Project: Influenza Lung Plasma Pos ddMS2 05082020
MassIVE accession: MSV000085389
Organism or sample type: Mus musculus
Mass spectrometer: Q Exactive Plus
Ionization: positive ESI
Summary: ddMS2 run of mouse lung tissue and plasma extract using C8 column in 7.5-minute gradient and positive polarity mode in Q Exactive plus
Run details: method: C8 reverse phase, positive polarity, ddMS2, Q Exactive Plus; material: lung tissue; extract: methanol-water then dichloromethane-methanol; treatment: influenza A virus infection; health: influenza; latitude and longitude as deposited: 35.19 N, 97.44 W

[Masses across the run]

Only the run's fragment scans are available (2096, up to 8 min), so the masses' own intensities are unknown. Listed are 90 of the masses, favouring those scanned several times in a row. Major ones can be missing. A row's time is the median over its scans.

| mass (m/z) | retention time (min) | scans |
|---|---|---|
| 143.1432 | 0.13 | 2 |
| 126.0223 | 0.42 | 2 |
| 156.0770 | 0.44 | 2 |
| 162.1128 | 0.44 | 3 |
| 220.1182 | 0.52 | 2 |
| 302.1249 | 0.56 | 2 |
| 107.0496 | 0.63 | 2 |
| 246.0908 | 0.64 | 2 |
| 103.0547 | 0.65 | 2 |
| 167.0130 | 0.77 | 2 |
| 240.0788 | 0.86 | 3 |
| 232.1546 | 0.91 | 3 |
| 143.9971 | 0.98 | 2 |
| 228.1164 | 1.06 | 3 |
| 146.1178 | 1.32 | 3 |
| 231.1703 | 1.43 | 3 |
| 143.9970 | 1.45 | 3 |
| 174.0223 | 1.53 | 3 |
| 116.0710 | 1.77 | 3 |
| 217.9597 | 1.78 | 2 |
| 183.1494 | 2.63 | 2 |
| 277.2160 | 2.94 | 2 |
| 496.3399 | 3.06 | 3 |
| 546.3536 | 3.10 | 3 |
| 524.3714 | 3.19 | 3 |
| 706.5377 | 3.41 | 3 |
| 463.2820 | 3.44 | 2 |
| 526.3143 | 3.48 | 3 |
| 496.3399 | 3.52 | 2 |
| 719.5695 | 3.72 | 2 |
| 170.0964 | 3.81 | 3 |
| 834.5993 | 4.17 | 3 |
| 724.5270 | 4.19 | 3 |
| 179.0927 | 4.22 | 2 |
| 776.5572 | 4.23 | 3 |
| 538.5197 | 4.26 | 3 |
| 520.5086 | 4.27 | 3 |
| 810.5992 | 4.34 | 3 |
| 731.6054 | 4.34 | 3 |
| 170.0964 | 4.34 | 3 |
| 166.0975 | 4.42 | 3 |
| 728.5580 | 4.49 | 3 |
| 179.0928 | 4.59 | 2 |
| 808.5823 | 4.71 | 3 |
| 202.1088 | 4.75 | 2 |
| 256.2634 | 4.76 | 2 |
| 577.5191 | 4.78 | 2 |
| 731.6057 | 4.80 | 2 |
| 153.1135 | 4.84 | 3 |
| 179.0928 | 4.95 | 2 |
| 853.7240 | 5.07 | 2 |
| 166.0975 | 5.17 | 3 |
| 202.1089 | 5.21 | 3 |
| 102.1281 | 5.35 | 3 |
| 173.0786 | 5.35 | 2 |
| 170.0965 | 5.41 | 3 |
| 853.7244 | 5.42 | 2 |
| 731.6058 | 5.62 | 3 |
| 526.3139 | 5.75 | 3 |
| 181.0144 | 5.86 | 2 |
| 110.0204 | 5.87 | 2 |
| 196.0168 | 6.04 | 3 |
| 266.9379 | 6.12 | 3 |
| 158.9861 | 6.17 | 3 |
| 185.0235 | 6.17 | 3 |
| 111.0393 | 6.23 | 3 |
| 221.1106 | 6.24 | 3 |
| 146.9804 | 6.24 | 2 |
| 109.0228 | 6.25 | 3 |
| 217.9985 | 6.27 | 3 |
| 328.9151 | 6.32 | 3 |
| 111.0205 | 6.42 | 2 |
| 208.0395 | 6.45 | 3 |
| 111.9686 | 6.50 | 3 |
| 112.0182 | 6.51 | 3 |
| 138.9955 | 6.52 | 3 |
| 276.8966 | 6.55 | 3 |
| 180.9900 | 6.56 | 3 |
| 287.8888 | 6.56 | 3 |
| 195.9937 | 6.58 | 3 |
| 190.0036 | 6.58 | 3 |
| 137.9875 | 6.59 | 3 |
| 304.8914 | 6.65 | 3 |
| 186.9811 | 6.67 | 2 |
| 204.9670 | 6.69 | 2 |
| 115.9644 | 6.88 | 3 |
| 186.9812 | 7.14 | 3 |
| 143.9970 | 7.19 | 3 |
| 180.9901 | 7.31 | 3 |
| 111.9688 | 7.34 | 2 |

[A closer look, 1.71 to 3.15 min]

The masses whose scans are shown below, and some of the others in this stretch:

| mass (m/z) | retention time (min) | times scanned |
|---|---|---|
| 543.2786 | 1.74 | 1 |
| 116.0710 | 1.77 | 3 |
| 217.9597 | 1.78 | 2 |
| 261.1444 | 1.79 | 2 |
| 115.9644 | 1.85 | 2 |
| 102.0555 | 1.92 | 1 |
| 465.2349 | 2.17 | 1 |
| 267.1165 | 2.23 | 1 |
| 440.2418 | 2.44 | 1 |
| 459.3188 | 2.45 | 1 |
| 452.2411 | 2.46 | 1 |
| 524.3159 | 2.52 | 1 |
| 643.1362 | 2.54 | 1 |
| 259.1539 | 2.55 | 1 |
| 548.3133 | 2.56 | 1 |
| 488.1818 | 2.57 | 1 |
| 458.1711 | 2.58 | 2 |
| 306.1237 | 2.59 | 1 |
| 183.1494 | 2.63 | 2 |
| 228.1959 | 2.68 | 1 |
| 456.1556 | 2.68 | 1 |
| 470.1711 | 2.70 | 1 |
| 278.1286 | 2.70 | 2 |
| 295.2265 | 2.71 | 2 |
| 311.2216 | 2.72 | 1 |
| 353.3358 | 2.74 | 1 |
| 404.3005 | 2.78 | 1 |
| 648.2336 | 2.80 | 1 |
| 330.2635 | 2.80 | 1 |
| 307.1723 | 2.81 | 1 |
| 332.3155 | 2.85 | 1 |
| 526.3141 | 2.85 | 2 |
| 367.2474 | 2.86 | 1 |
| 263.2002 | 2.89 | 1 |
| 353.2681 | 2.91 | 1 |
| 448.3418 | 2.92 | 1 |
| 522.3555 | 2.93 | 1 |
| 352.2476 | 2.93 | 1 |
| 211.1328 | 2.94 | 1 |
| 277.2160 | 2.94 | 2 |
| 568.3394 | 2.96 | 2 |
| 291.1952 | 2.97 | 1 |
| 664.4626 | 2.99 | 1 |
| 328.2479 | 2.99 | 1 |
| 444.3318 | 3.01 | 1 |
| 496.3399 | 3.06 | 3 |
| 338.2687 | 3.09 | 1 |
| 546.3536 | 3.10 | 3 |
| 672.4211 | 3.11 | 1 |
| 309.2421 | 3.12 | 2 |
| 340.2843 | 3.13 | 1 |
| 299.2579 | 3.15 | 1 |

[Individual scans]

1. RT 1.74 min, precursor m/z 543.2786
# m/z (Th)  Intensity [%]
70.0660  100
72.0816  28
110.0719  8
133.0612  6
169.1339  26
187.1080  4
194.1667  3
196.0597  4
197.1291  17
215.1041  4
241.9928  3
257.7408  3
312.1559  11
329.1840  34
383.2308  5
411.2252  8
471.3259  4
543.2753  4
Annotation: C23H39N6O9+; most likely C23H38N6O9 as [M+H]+. No structure assigned. Class: Polypeptides.
Assigned peaks: 70.0660 C4H8N+; 72.0816 C4H10N+; 110.0719 C5H8N3+; 133.0612 C4H9N2O3+; 169.1339 C9H17N2O+; 197.1291 C10H17N2O2+; 215.1041 C9H15N2O4+; 411.2252 C19H31N4O6+ (C4H8N2O3 lost); 543.2753 precursor
Chance of each structure for C23H38N6O9 [M+H]+: CC(C)C(N)C(=O)NC(CC(=O)O)C(=O)N1CCCC1C(=O)NC(C(=O)NC(CC(N)=O)C(=O)O)C(C)C (in silico) (20%); none of these (80%)

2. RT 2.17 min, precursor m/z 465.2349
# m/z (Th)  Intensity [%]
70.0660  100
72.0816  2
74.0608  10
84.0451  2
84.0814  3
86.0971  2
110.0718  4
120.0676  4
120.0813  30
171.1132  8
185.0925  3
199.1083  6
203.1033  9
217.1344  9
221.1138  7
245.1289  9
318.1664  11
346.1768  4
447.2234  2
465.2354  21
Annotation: C22H33N4O7+; most likely C22H32N4O7 as [M+H]+. No structure assigned. Class: Polypeptides.
Assigned peaks: 70.0660 C4H8N+; 74.0608 C3H8NO+; 120.0813 C8H10N+; 171.1132 C8H15N2O2+; 199.1083 C9H15N2O3+; 203.1033 C8H15N2O4+; 217.1344 C13H17N2O+; 221.1138 C8H17N2O5+; 245.1289 C14H17N2O2+; 318.1664 C13H24N3O6+ (C9H9NO lost); 346.1768 C18H24N3O4+ (C4H9NO3 lost); 465.2354 precursor
Chance of each structure for C22H32N4O7 [M+H]+: CC(O)C(NC(=O)C(NC(=O)C1CCCN1C(=O)C(N)Cc1ccccc1)C(C)O)C(=O)O (in silico) (20%); none of these (80%)

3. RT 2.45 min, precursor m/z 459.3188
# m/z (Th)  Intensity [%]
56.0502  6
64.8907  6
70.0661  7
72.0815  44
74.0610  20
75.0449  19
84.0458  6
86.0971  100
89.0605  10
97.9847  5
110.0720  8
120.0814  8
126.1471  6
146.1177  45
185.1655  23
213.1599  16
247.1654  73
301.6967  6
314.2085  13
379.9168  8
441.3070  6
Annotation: C22H43N4O6+; most likely C22H42N4O6 as [M+H]+. No structure assigned. Class: Polypeptides.
Assigned peaks: 56.0502 C3H6N+; 70.0661 C4H8N+; 72.0815 C4H10N+; 74.0610 C3H8NO+; 75.0449 C3H7O2+; 84.0458 C4H6NO+; 86.0971 C5H12N+; 110.0720 C5H8N3+; 120.0814 C8H10N+; 146.1177 C7H16NO2+; 185.1655 C10H21N2O+; 314.2085 C15H28N3O4+ (C7H15NO2 lost)

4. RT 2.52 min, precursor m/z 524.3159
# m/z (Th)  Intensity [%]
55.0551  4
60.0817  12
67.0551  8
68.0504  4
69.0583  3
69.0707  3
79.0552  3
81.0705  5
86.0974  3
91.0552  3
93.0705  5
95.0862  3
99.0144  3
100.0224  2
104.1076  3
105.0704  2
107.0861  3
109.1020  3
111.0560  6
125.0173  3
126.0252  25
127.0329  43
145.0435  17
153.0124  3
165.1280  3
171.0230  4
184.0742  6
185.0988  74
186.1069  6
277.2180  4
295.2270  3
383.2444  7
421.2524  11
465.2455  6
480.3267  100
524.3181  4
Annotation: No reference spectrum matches. Candidate ion formulas, none certain: C27H46N3O5S+ 0.09. By mass alone: 111.0560 C5H7N2O+, 81.0705 C6H9+, 67.0551 C5H7+, 60.0817 C3H10N+.

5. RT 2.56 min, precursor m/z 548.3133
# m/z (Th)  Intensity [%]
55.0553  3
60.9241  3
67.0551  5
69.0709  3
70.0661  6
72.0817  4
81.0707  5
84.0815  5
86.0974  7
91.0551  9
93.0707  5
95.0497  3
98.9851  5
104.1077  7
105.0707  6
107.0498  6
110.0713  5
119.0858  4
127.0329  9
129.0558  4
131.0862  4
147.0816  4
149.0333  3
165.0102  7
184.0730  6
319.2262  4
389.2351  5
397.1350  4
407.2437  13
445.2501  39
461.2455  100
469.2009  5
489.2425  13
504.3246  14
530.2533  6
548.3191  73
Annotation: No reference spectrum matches. No confident formula. Neutral losses: C3H9N to 489.2425. By mass alone: 107.0498 C7H7O+, 105.0707 C8H9+, 104.1077 C5H14NO+, 91.0551 C7H7+, 86.0974 C5H12N+, 70.0661 C4H8N+, 67.0551 C5H7+.

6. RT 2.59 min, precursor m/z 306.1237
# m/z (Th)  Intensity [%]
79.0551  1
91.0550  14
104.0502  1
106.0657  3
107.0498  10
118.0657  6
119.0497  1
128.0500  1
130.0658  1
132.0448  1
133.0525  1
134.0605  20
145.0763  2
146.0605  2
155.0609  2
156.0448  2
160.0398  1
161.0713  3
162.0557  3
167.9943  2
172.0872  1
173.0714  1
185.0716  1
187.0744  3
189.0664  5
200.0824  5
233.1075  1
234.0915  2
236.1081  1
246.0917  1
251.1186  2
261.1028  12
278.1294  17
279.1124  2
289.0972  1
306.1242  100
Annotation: C18H16N3O2+; most likely C18H15N3O2 as [M+H]+. No structure assigned.
Assigned peaks: 79.0551 C6H7+; 91.0550 C7H7+; 104.0502 C7H6N+; 106.0657 C7H8N+; 107.0498 C7H7O+ (C11H9N3O lost); 118.0657 C8H8N+ (C10H8N2O2 lost); 119.0497 C8H7O+ (C10H9N3O lost); 128.0500 C9H6N+ (C9H10N2O2 lost); 130.0658 C9H8N+ (C9H8N2O2 lost); 132.0448 C8H6NO+ (C10H10N2O lost); 134.0605 C8H8NO+ (C10H8N2O lost); 145.0763 C9H9N2+ (C9H7NO2 lost); 146.0605 C9H8NO+ (C9H8N2O lost); 155.0609 C10H7N2+ (C8H9NO2 lost); 156.0448 C10H6NO+ (C8H10N2O lost); 160.0398 C9H6NO2+ (C9H10N2 lost); 161.0713 C9H9N2O+ (C9H7NO lost); 162.0557 C9H8NO2+ (C9H8N2 lost); 172.0872 C10H10N3+ (C8H6O2 lost); 173.0714 C10H9N2O+ (C8H7NO lost); 185.0716 C11H9N2O+ (C7H7NO lost); 187.0744 C10H9N3O+•; 189.0664 C10H9N2O2+ (C8H7N lost); 200.0824 C11H10N3O+ (C7H6O lost); 236.1081 C16H14NO+ (C2H2N2O lost); 246.0917 C17H12NO+ (CH4N2O lost); 251.1186 C16H15N2O+ (C2HNO lost); 261.1028 C17H13N2O+ (CH3NO lost); 278.1294 C17H16N3O+ (CO lost); 306.1242 precursor
Chance of each structure for C18H15N3O2 [M+H]+: O=C1C(NC=Cc2ccc(O)cc2)=CC2=NCCc3c[nH]c1c32 (26%); none of these (74%)

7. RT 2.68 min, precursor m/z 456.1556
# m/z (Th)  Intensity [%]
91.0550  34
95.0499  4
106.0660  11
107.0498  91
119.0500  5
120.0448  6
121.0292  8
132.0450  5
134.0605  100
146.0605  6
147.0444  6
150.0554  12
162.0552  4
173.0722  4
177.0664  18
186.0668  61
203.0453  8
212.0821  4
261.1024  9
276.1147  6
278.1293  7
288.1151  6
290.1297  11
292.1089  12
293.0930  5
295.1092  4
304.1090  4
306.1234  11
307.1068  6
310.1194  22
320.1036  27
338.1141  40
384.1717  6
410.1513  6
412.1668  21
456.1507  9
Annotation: Best ion formula, uncertain: C26H22N3O5+.
Assigned peaks: 91.0550 C7H7+; 95.0499 C6H7O+; 106.0660 C7H8N+; 107.0498 C7H7O+; 119.0500 C8H7O+; 120.0448 C7H6NO+; 121.0292 C7H5O2+; 132.0450 C8H6NO+; 134.0605 C8H8NO+; 146.0605 C9H8NO+; 147.0444 C9H7O2+; 150.0554 C8H8NO2+; 177.0664 C9H9N2O2+; 186.0668 C10H8N3O+; 276.1147 C17H14N3O+ (C9H8O4 lost); 278.1293 C17H16N3O+ (C9H6O4 lost); 288.1151 C18H14N3O+ (C8H8O4 lost); 290.1297 C18H16N3O+ (C8H6O4 lost); 292.1089 C17H14N3O2+ (C9H8O3 lost); 293.0930 C17H13N2O3+ (C9H9NO2 lost); 295.1092 C17H15N2O3+ (C9H7NO2 lost); 310.1194 C17H16N3O3+ (C9H6O2 lost); 320.1036 C18H14N3O3+ (C8H8O2 lost); 338.1141 C18H16N3O4+ (C8H6O lost); 384.1717 C24H22N3O2+ (C2O3 lost); 410.1513 C25H20N3O3+ (CH2O2 lost); 412.1668 C25H22N3O3+ (CO2 lost)
Chance of each structure for C26H21N3O5 [M+H]+: coelenterazine dioxetanone, O=C1OOC1(Cc1ccc(O)cc1)Nc1ncc(-c2ccc(O)cc2)nc1Cc1ccccc1 (29%); none of these (71%)

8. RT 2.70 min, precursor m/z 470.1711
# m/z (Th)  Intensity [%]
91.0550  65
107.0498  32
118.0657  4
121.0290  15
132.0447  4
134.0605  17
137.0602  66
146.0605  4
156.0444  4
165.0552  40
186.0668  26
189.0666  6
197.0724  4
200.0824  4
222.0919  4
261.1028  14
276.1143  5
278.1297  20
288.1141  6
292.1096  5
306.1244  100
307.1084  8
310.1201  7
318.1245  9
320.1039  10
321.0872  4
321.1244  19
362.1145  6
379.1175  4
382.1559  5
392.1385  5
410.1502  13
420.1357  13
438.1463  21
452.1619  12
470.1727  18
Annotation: Ion formula C27H24N3O5+; adduct and structure open.
Assigned peaks: 91.0550 C7H7+; 107.0498 C7H7O+; 121.0290 C7H5O2+; 134.0605 C8H8NO+; 137.0602 C8H9O2+; 146.0605 C9H8NO+; 165.0552 C9H9O3+; 186.0668 C10H8N3O+; 189.0666 C10H9N2O2+; 197.0724 C12H9N2O+; 261.1028 C17H13N2O+; 276.1143 C17H14N3O+ (C10H10O4 lost); 278.1297 C17H16N3O+ (C10H8O4 lost); 288.1141 C18H14N3O+ (C9H10O4 lost); 292.1096 C17H14N3O2+ (C10H10O3 lost); 306.1244 C18H16N3O2+ (C9H8O3 lost); 307.1084 C18H15N2O3+ (C9H9NO2 lost); 310.1201 C17H16N3O3+ (C10H8O2 lost); 318.1245 C19H16N3O2+ (C8H8O3 lost); 320.1039 C18H14N3O3+ (C9H10O2 lost); 321.1244 C19H17N2O3+ (C8H7NO2 lost); 362.1145 C20H16N3O4+ (C7H8O lost); 382.1559 C24H20N3O2+ (C3H4O3 lost); 420.1357 C26H18N3O3+; 438.1463 C26H20N3O4+ (CH4O lost); 452.1619 C27H22N3O4+ (H2O lost); 470.1727 precursor
Chance of each structure for C27H23N3O5 [M+H]+: COC(c1ccc(O)cc1)C1(O)N=C2C(Cc3ccccc3)=NC(c3ccc(O)cc3)=CN2C1=O (in silico) (15%); COOC1(Cc2ccc(O)cc2)N=C2C(Cc3ccccc3)=NC(c3ccc(O)cc3)=CN2C1=O (3%); none of these (82%)

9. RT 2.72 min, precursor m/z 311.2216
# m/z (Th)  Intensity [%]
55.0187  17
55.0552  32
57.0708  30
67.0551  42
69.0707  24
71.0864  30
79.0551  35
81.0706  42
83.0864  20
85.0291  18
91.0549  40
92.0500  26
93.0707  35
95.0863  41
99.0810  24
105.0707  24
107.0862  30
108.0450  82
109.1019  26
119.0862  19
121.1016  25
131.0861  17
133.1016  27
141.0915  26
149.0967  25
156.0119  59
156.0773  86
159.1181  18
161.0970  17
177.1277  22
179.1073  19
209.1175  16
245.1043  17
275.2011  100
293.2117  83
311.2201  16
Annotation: Ion formula C18H31O4+; adduct and structure open.
Assigned peaks: 55.0187 C3H3O+; 55.0552 C4H7+; 57.0708 C4H9+; 67.0551 C5H7+; 69.0707 C5H9+; 71.0864 C5H11+; 79.0551 C6H7+; 81.0706 C6H9+; 83.0864 C6H11+; 85.0291 C4H5O2+; 91.0549 C7H7+; 93.0707 C7H9+; 95.0863 C7H11+; 99.0810 C6H11O+; 105.0707 C8H9+; 107.0862 C8H11+; 109.1019 C8H13+; 119.0862 C9H11+ (C9H20O4 lost); 121.1016 C9H13+ (C9H18O4 lost); 131.0861 C10H11+; 133.1016 C10H13+ (C8H18O4 lost); 141.0915 C8H13O2+ (C10H18O2 lost); 149.0967 C10H13O+ (C8H18O3 lost); 159.1181 C12H15+; 161.0970 C11H13O+; 177.1277 C12H17O+ (C6H14O3 lost); 179.1073 C11H15O2+ (C7H16O2 lost); 275.2011 C18H27O2+ (2 H2O lost); 293.2117 C18H29O3+ (H2O lost); 311.2201 precursor

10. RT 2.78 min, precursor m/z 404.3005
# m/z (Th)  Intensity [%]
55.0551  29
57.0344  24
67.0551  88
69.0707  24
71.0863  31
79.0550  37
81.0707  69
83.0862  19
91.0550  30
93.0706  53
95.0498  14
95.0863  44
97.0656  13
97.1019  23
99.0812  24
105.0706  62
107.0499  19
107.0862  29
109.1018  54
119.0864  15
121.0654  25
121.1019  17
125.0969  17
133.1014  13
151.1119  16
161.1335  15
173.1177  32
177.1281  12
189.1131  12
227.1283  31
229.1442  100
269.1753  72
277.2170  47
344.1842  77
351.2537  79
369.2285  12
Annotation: C21H42NO6+; most likely C21H38O6 as [M+NH4]+. No structure assigned.
Assigned peaks: 55.0551 C4H7+; 57.0344 C3H5O+; 67.0551 C5H7+; 69.0707 C5H9+; 71.0863 C5H11+; 79.0550 C6H7+; 81.0707 C6H9+; 83.0862 C6H11+; 91.0550 C7H7+; 93.0706 C7H9+; 95.0498 C6H7O+; 95.0863 C7H11+; 97.0656 C6H9O+; 97.1019 C7H13+; 99.0812 C6H11O+; 105.0706 C8H9+; 107.0499 C7H7O+; 107.0862 C8H11+; 109.1018 C8H13+; 119.0864 C9H11+; 121.0654 C8H9O+; 121.1019 C9H13+; 125.0969 C8H13O+; 133.1014 C10H13+; 151.1119 C10H15O+; 161.1335 C12H17+; 173.1177 C9H17O3+; 177.1281 C12H17O+; 189.1131 C9H17O4+; 229.1442 C12H21O4+ (C9H21NO2 lost); 277.2170 C18H29O2+; 351.2537 C21H35O4+ (2 H2O + NH3 lost)

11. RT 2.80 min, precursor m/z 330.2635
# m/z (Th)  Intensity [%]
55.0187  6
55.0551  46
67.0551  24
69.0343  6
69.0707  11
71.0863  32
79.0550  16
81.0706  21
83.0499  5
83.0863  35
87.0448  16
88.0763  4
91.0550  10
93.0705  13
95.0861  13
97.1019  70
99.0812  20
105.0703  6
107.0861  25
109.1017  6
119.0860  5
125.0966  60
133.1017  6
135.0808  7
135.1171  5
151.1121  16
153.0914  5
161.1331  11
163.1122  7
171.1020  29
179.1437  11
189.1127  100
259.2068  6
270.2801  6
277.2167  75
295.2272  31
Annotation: Ion formula C18H36NO4+; adduct and structure open. Class: Fatty Acyls.
Assigned peaks: 55.0187 C3H3O+; 55.0551 C4H7+; 67.0551 C5H7+; 69.0343 C4H5O+; 69.0707 C5H9+; 71.0863 C5H11+; 79.0550 C6H7+; 81.0706 C6H9+; 83.0499 C5H7O+; 83.0863 C6H11+; 87.0448 C4H7O2+; 91.0550 C7H7+; 93.0705 C7H9+; 95.0861 C7H11+; 97.1019 C7H13+; 99.0812 C6H11O+; 105.0703 C8H9+; 107.0861 C8H11+; 109.1017 C8H13+; 119.0860 C9H11+; 125.0966 C8H13O+; 133.1017 C10H13+; 135.0808 C9H11O+; 135.1171 C10H15+; 151.1121 C10H15O+; 153.0914 C9H13O2+; 161.1331 C12H17+; 163.1122 C11H15O+; 171.1020 C9H15O3+ (C9H21NO lost); 179.1437 C12H19O+; 189.1127 C9H17O4+ (C9H19N lost); 259.2068 C18H27O+; 277.2167 C18H29O2+ (2 H2O + NH3 lost); 295.2272 C18H31O3+ (H2O + NH3 lost)

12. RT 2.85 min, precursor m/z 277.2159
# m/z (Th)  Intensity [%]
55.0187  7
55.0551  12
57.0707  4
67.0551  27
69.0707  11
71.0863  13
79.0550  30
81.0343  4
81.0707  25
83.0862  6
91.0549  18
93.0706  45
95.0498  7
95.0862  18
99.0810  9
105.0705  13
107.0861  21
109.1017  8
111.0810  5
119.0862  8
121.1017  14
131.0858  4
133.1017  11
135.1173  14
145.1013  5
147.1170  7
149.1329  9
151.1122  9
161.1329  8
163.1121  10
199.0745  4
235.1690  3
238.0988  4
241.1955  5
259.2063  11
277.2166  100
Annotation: Ion formula C18H29O2+; adduct and structure open.
Assigned peaks: 55.0187 C3H3O+; 55.0551 C4H7+; 57.0707 C4H9+; 67.0551 C5H7+; 69.0707 C5H9+; 71.0863 C5H11+; 79.0550 C6H7+ (C12H22O2 lost); 81.0343 C5H5O+ (C13H24O lost); 81.0707 C6H9+ (C12H20O2 lost); 83.0862 C6H11+ (C12H18O2 lost); 91.0549 C7H7+ (C11H22O2 lost); 93.0706 C7H9+ (C11H20O2 lost); 95.0498 C6H7O+ (C12H22O lost); 95.0862 C7H11+ (C11H18O2 lost); 99.0810 C6H11O+ (C12H18O lost); 105.0705 C8H9+ (C10H20O2 lost); 107.0861 C8H11+ (C10H18O2 lost); 109.1017 C8H13+ (C10H16O2 lost); 111.0810 C7H11O+ (C11H18O lost); 119.0862 C9H11+ (C9H18O2 lost); 121.1017 C9H13+ (C9H16O2 lost); 131.0858 C10H11+ (C8H18O2 lost); 133.1017 C10H13+ (C8H16O2 lost); 135.1173 C10H15+ (C8H14O2 lost); 145.1013 C11H13+ (C7H16O2 lost); 147.1170 C11H15+ (C7H14O2 lost); 149.1329 C11H17+ (C7H12O2 lost); 151.1122 C10H15O+ (C8H14O lost); 161.1329 C12H17+ (C6H12O2 lost); 163.1121 C11H15O+ (C7H14O lost); 241.1955 C18H25+ (2 H2O lost); 259.2063 C18H27O+ (H2O lost); 277.2166 precursor

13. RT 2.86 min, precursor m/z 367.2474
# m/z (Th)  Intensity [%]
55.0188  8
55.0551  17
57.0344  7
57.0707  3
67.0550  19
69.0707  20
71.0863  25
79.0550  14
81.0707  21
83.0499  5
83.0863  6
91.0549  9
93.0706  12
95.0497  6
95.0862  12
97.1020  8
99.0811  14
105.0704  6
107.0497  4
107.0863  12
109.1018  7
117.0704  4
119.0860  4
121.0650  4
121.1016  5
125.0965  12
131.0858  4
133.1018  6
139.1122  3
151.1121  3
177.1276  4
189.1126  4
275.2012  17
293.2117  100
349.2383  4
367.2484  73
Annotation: Ion formula C21H35O5+; adduct and structure open.
Assigned peaks: 55.0188 C3H3O+; 55.0551 C4H7+; 57.0344 C3H5O+; 67.0550 C5H7+; 69.0707 C5H9+; 71.0863 C5H11+; 79.0550 C6H7+; 81.0707 C6H9+; 83.0499 C5H7O+; 83.0863 C6H11+; 91.0549 C7H7+; 93.0706 C7H9+; 95.0497 C6H7O+; 95.0862 C7H11+; 97.1020 C7H13+; 99.0811 C6H11O+; 105.0704 C8H9+; 107.0863 C8H11+; 109.1018 C8H13+; 117.0704 C9H9+; 119.0860 C9H11+; 121.1016 C9H13+; 125.0965 C8H13O+; 133.1018 C10H13+; 189.1126 C9H17O4+ (C12H18O lost); 275.2012 C18H27O2+ (C3H8O3 lost); 293.2117 C18H29O3+ (C3H6O2 lost); 367.2484 precursor

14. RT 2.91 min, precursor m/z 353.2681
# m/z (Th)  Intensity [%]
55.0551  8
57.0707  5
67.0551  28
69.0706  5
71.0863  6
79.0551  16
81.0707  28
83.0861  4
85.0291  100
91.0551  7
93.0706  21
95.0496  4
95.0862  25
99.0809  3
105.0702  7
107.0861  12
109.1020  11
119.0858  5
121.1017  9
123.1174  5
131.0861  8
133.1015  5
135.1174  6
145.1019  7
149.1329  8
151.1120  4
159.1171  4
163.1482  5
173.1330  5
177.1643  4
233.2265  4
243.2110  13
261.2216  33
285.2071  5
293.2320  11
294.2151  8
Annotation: Ion formula C21H37O4+; adduct and structure open.
Assigned peaks: 55.0551 C4H7+; 57.0707 C4H9+; 67.0551 C5H7+; 69.0706 C5H9+; 71.0863 C5H11+; 79.0551 C6H7+; 81.0707 C6H9+; 83.0861 C6H11+; 85.0291 C4H5O2+; 91.0551 C7H7+; 93.0706 C7H9+; 95.0496 C6H7O+; 95.0862 C7H11+; 105.0702 C8H9+; 107.0861 C8H11+; 109.1020 C8H13+; 119.0858 C9H11+; 121.1017 C9H13+; 123.1174 C9H15+; 131.0861 C10H11+; 133.1015 C10H13+; 135.1174 C10H15+; 145.1019 C11H13+; 149.1329 C11H17+; 159.1171 C12H15+; 163.1482 C12H19+ (C9H18O4 lost); 173.1330 C13H17+; 285.2071 C16H29O4+ (C5H8 lost)

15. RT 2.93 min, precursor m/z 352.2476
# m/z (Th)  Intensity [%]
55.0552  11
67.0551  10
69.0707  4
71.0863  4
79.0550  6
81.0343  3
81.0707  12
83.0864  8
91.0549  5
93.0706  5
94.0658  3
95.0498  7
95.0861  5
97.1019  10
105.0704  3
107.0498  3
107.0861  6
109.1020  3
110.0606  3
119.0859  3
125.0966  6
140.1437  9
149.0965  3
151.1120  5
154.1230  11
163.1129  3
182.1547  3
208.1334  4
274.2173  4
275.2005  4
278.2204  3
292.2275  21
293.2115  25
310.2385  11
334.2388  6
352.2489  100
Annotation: Ion formula C20H34NO4+; adduct and structure open.
Assigned peaks: 55.0552 C4H7+; 67.0551 C5H7+; 69.0707 C5H9+; 71.0863 C5H11+; 79.0550 C6H7+; 81.0343 C5H5O+; 81.0707 C6H9+; 83.0864 C6H11+; 91.0549 C7H7+; 93.0706 C7H9+; 94.0658 C6H8N+; 95.0498 C6H7O+; 95.0861 C7H11+; 97.1019 C7H13+; 105.0704 C8H9+; 107.0498 C7H7O+; 107.0861 C8H11+; 109.1020 C8H13+; 110.0606 C6H8NO+; 119.0859 C9H11+; 125.0966 C8H13O+; 140.1437 C9H18N+; 149.0965 C10H13O+; 151.1120 C10H15O+; 154.1230 C9H16NO+ (C11H18O3 lost); 163.1129 C11H15O+ (C9H19NO3 lost); 182.1547 C11H20NO+ (C9H14O3 lost); 274.2173 C18H28NO+ (C2H6O3 lost); 293.2115 C18H29O3+ (C2H5NO lost); 310.2385 C18H32NO3+ (C2H2O lost); 334.2388 C20H32NO3+ (H2O lost); 352.2489 precursor

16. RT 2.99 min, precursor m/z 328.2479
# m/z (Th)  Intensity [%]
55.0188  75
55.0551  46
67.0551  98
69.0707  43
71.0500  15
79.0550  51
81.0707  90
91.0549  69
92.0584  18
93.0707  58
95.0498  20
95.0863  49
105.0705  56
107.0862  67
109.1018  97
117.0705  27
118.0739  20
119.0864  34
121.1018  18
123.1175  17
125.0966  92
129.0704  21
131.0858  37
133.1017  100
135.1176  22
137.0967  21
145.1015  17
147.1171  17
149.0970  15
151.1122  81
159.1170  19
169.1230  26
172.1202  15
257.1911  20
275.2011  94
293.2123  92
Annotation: Ion formula C18H34NO4+; adduct and structure open.
Assigned peaks: 55.0188 C3H3O+; 55.0551 C4H7+; 67.0551 C5H7+; 69.0707 C5H9+; 71.0500 C4H7O+; 79.0550 C6H7+; 81.0707 C6H9+; 91.0549 C7H7+; 93.0707 C7H9+; 95.0498 C6H7O+; 95.0863 C7H11+; 105.0705 C8H9+; 107.0862 C8H11+; 109.1018 C8H13+; 117.0705 C9H9+; 119.0864 C9H11+; 121.1018 C9H13+; 123.1175 C9H15+; 125.0966 C8H13O+; 129.0704 C10H9+; 131.0858 C10H11+; 133.1017 C10H13+; 135.1176 C10H15+ (C8H19NO4 lost); 137.0967 C9H13O+ (C9H21NO3 lost); 145.1015 C11H13+; 147.1171 C11H15+; 149.0970 C10H13O+; 151.1122 C10H15O+ (C8H19NO3 lost); 159.1170 C12H15+; 169.1230 C10H17O2+ (C8H17NO2 lost); 257.1911 C18H25O+; 275.2011 C18H27O2+ (2 H2O + NH3 lost); 293.2123 C18H29O3+ (H2O + NH3 lost)

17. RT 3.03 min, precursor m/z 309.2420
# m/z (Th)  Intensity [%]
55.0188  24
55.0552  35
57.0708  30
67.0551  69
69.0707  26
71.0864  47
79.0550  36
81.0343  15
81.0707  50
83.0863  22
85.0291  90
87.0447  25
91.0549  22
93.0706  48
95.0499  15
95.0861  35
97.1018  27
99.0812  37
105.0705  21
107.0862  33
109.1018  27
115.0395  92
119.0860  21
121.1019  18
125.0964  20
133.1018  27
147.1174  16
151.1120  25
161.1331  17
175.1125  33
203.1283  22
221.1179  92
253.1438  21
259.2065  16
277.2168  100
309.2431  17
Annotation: Ion formula C19H33O3+; adduct and structure open.
Assigned peaks: 55.0188 C3H3O+; 55.0552 C4H7+; 57.0708 C4H9+; 67.0551 C5H7+; 69.0707 C5H9+; 71.0864 C5H11+; 79.0550 C6H7+; 81.0343 C5H5O+; 81.0707 C6H9+; 83.0863 C6H11+; 85.0291 C4H5O2+; 87.0447 C4H7O2+; 91.0549 C7H7+; 93.0706 C7H9+; 95.0499 C6H7O+; 95.0861 C7H11+; 97.1018 C7H13+; 99.0812 C6H11O+; 105.0705 C8H9+; 107.0862 C8H11+; 109.1018 C8H13+; 115.0395 C5H7O3+ (C14H26 lost); 119.0860 C9H11+ (C10H22O3 lost); 121.1019 C9H13+ (C10H20O3 lost); 125.0964 C8H13O+ (C11H20O2 lost); 133.1018 C10H13+ (C9H20O3 lost); 147.1174 C11H15+ (C8H18O3 lost); 151.1120 C10H15O+ (C9H18O2 lost); 161.1331 C12H17+ (C7H16O3 lost); 259.2065 C18H27O+; 277.2168 C18H29O2+ (CH4O lost); 309.2431 precursor

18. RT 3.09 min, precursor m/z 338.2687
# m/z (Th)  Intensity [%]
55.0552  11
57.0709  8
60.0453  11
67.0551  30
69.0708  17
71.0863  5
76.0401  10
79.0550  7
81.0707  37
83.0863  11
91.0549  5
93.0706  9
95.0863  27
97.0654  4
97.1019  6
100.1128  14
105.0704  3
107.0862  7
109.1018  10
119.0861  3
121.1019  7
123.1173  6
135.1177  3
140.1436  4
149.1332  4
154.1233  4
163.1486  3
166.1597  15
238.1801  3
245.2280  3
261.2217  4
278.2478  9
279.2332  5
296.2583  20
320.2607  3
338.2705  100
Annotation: Ion formula C20H36NO3+; adduct and structure open.
Assigned peaks: 55.0552 C4H7+; 57.0709 C4H9+; 60.0453 C2H6NO+; 67.0551 C5H7+; 69.0708 C5H9+; 71.0863 C5H11+; 76.0401 C2H6NO2+; 79.0550 C6H7+; 81.0707 C6H9+; 83.0863 C6H11+; 91.0549 C7H7+; 93.0706 C7H9+; 95.0863 C7H11+; 97.0654 C6H9O+; 97.1019 C7H13+; 100.1128 C6H14N+; 105.0704 C8H9+; 107.0862 C8H11+; 109.1018 C8H13+; 119.0861 C9H11+; 121.1019 C9H13+; 123.1173 C9H15+; 135.1177 C10H15+; 140.1436 C9H18N+ (C11H18O3 lost); 149.1332 C11H17+ (C9H19NO3 lost); 154.1233 C9H16NO+ (C11H20O2 lost); 163.1486 C12H19+ (C8H17NO3 lost); 166.1597 C11H20N+ (C9H16O3 lost); 245.2280 C18H29+ (C2H7NO3 lost); 261.2217 C18H29O+ (C2H7NO2 lost); 279.2332 C18H31O2+ (C2H5NO lost); 320.2607 C20H34NO2+ (H2O lost); 338.2705 precursor

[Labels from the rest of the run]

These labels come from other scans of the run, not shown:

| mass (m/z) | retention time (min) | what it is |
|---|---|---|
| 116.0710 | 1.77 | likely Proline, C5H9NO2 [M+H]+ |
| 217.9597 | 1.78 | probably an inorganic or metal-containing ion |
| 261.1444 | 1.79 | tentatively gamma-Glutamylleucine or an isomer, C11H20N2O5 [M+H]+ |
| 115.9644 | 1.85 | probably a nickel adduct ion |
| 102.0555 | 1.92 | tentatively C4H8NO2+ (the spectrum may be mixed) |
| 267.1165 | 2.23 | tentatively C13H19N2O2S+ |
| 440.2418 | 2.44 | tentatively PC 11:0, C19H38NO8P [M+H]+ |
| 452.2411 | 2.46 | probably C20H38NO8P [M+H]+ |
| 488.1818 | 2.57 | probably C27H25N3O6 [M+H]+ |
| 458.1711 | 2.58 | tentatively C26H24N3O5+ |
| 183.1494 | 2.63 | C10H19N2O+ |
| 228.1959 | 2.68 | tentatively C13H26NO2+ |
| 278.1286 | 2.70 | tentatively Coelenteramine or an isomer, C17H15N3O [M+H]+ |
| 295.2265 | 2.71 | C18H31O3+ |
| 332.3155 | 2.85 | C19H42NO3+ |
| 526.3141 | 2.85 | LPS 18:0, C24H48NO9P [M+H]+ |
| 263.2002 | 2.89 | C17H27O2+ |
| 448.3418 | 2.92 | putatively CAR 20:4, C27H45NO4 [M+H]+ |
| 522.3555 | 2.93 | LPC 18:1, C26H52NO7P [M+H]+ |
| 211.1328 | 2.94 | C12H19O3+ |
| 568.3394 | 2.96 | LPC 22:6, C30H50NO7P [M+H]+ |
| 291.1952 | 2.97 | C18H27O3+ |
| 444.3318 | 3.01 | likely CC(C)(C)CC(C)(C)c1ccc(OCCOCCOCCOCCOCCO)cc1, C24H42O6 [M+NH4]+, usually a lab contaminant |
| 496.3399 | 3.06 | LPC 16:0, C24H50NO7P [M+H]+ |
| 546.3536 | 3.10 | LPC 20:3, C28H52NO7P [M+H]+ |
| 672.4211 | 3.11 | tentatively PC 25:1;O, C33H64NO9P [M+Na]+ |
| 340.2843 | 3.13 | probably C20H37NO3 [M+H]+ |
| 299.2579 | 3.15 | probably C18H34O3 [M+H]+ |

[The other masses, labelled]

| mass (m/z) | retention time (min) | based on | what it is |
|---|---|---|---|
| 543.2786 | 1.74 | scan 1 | probably C23H38N6O9 [M+H]+ |
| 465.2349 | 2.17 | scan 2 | probably C22H32N4O7 [M+H]+ |
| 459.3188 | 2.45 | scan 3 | probably C22H42N4O6 [M+H]+ |
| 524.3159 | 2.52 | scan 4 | not assigned |
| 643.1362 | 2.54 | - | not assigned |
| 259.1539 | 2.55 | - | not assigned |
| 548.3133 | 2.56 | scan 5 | not assigned |
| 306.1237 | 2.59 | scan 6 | probably C18H15N3O2 [M+H]+ |
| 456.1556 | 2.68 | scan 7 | tentatively C26H22N3O5+ |
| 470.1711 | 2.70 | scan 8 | C27H24N3O5+ |
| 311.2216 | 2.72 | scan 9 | C18H31O4+ |
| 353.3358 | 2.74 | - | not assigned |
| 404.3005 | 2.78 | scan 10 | probably C21H38O6 [M+NH4]+ |
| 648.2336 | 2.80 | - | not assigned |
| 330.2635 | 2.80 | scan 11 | C18H36NO4+ |
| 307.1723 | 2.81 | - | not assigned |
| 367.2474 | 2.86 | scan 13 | C21H35O5+ |
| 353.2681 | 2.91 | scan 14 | C21H37O4+ |
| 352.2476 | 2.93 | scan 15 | C20H34NO4+ |
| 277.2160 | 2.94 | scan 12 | C18H29O2+ |
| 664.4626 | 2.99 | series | probably a PEG-type polymer or detergent, in a series 44.026 Da apart in neutral mass |
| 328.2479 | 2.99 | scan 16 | C18H34NO4+ |
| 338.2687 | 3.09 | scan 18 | C20H36NO3+ |
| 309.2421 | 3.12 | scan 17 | C19H33O3+ |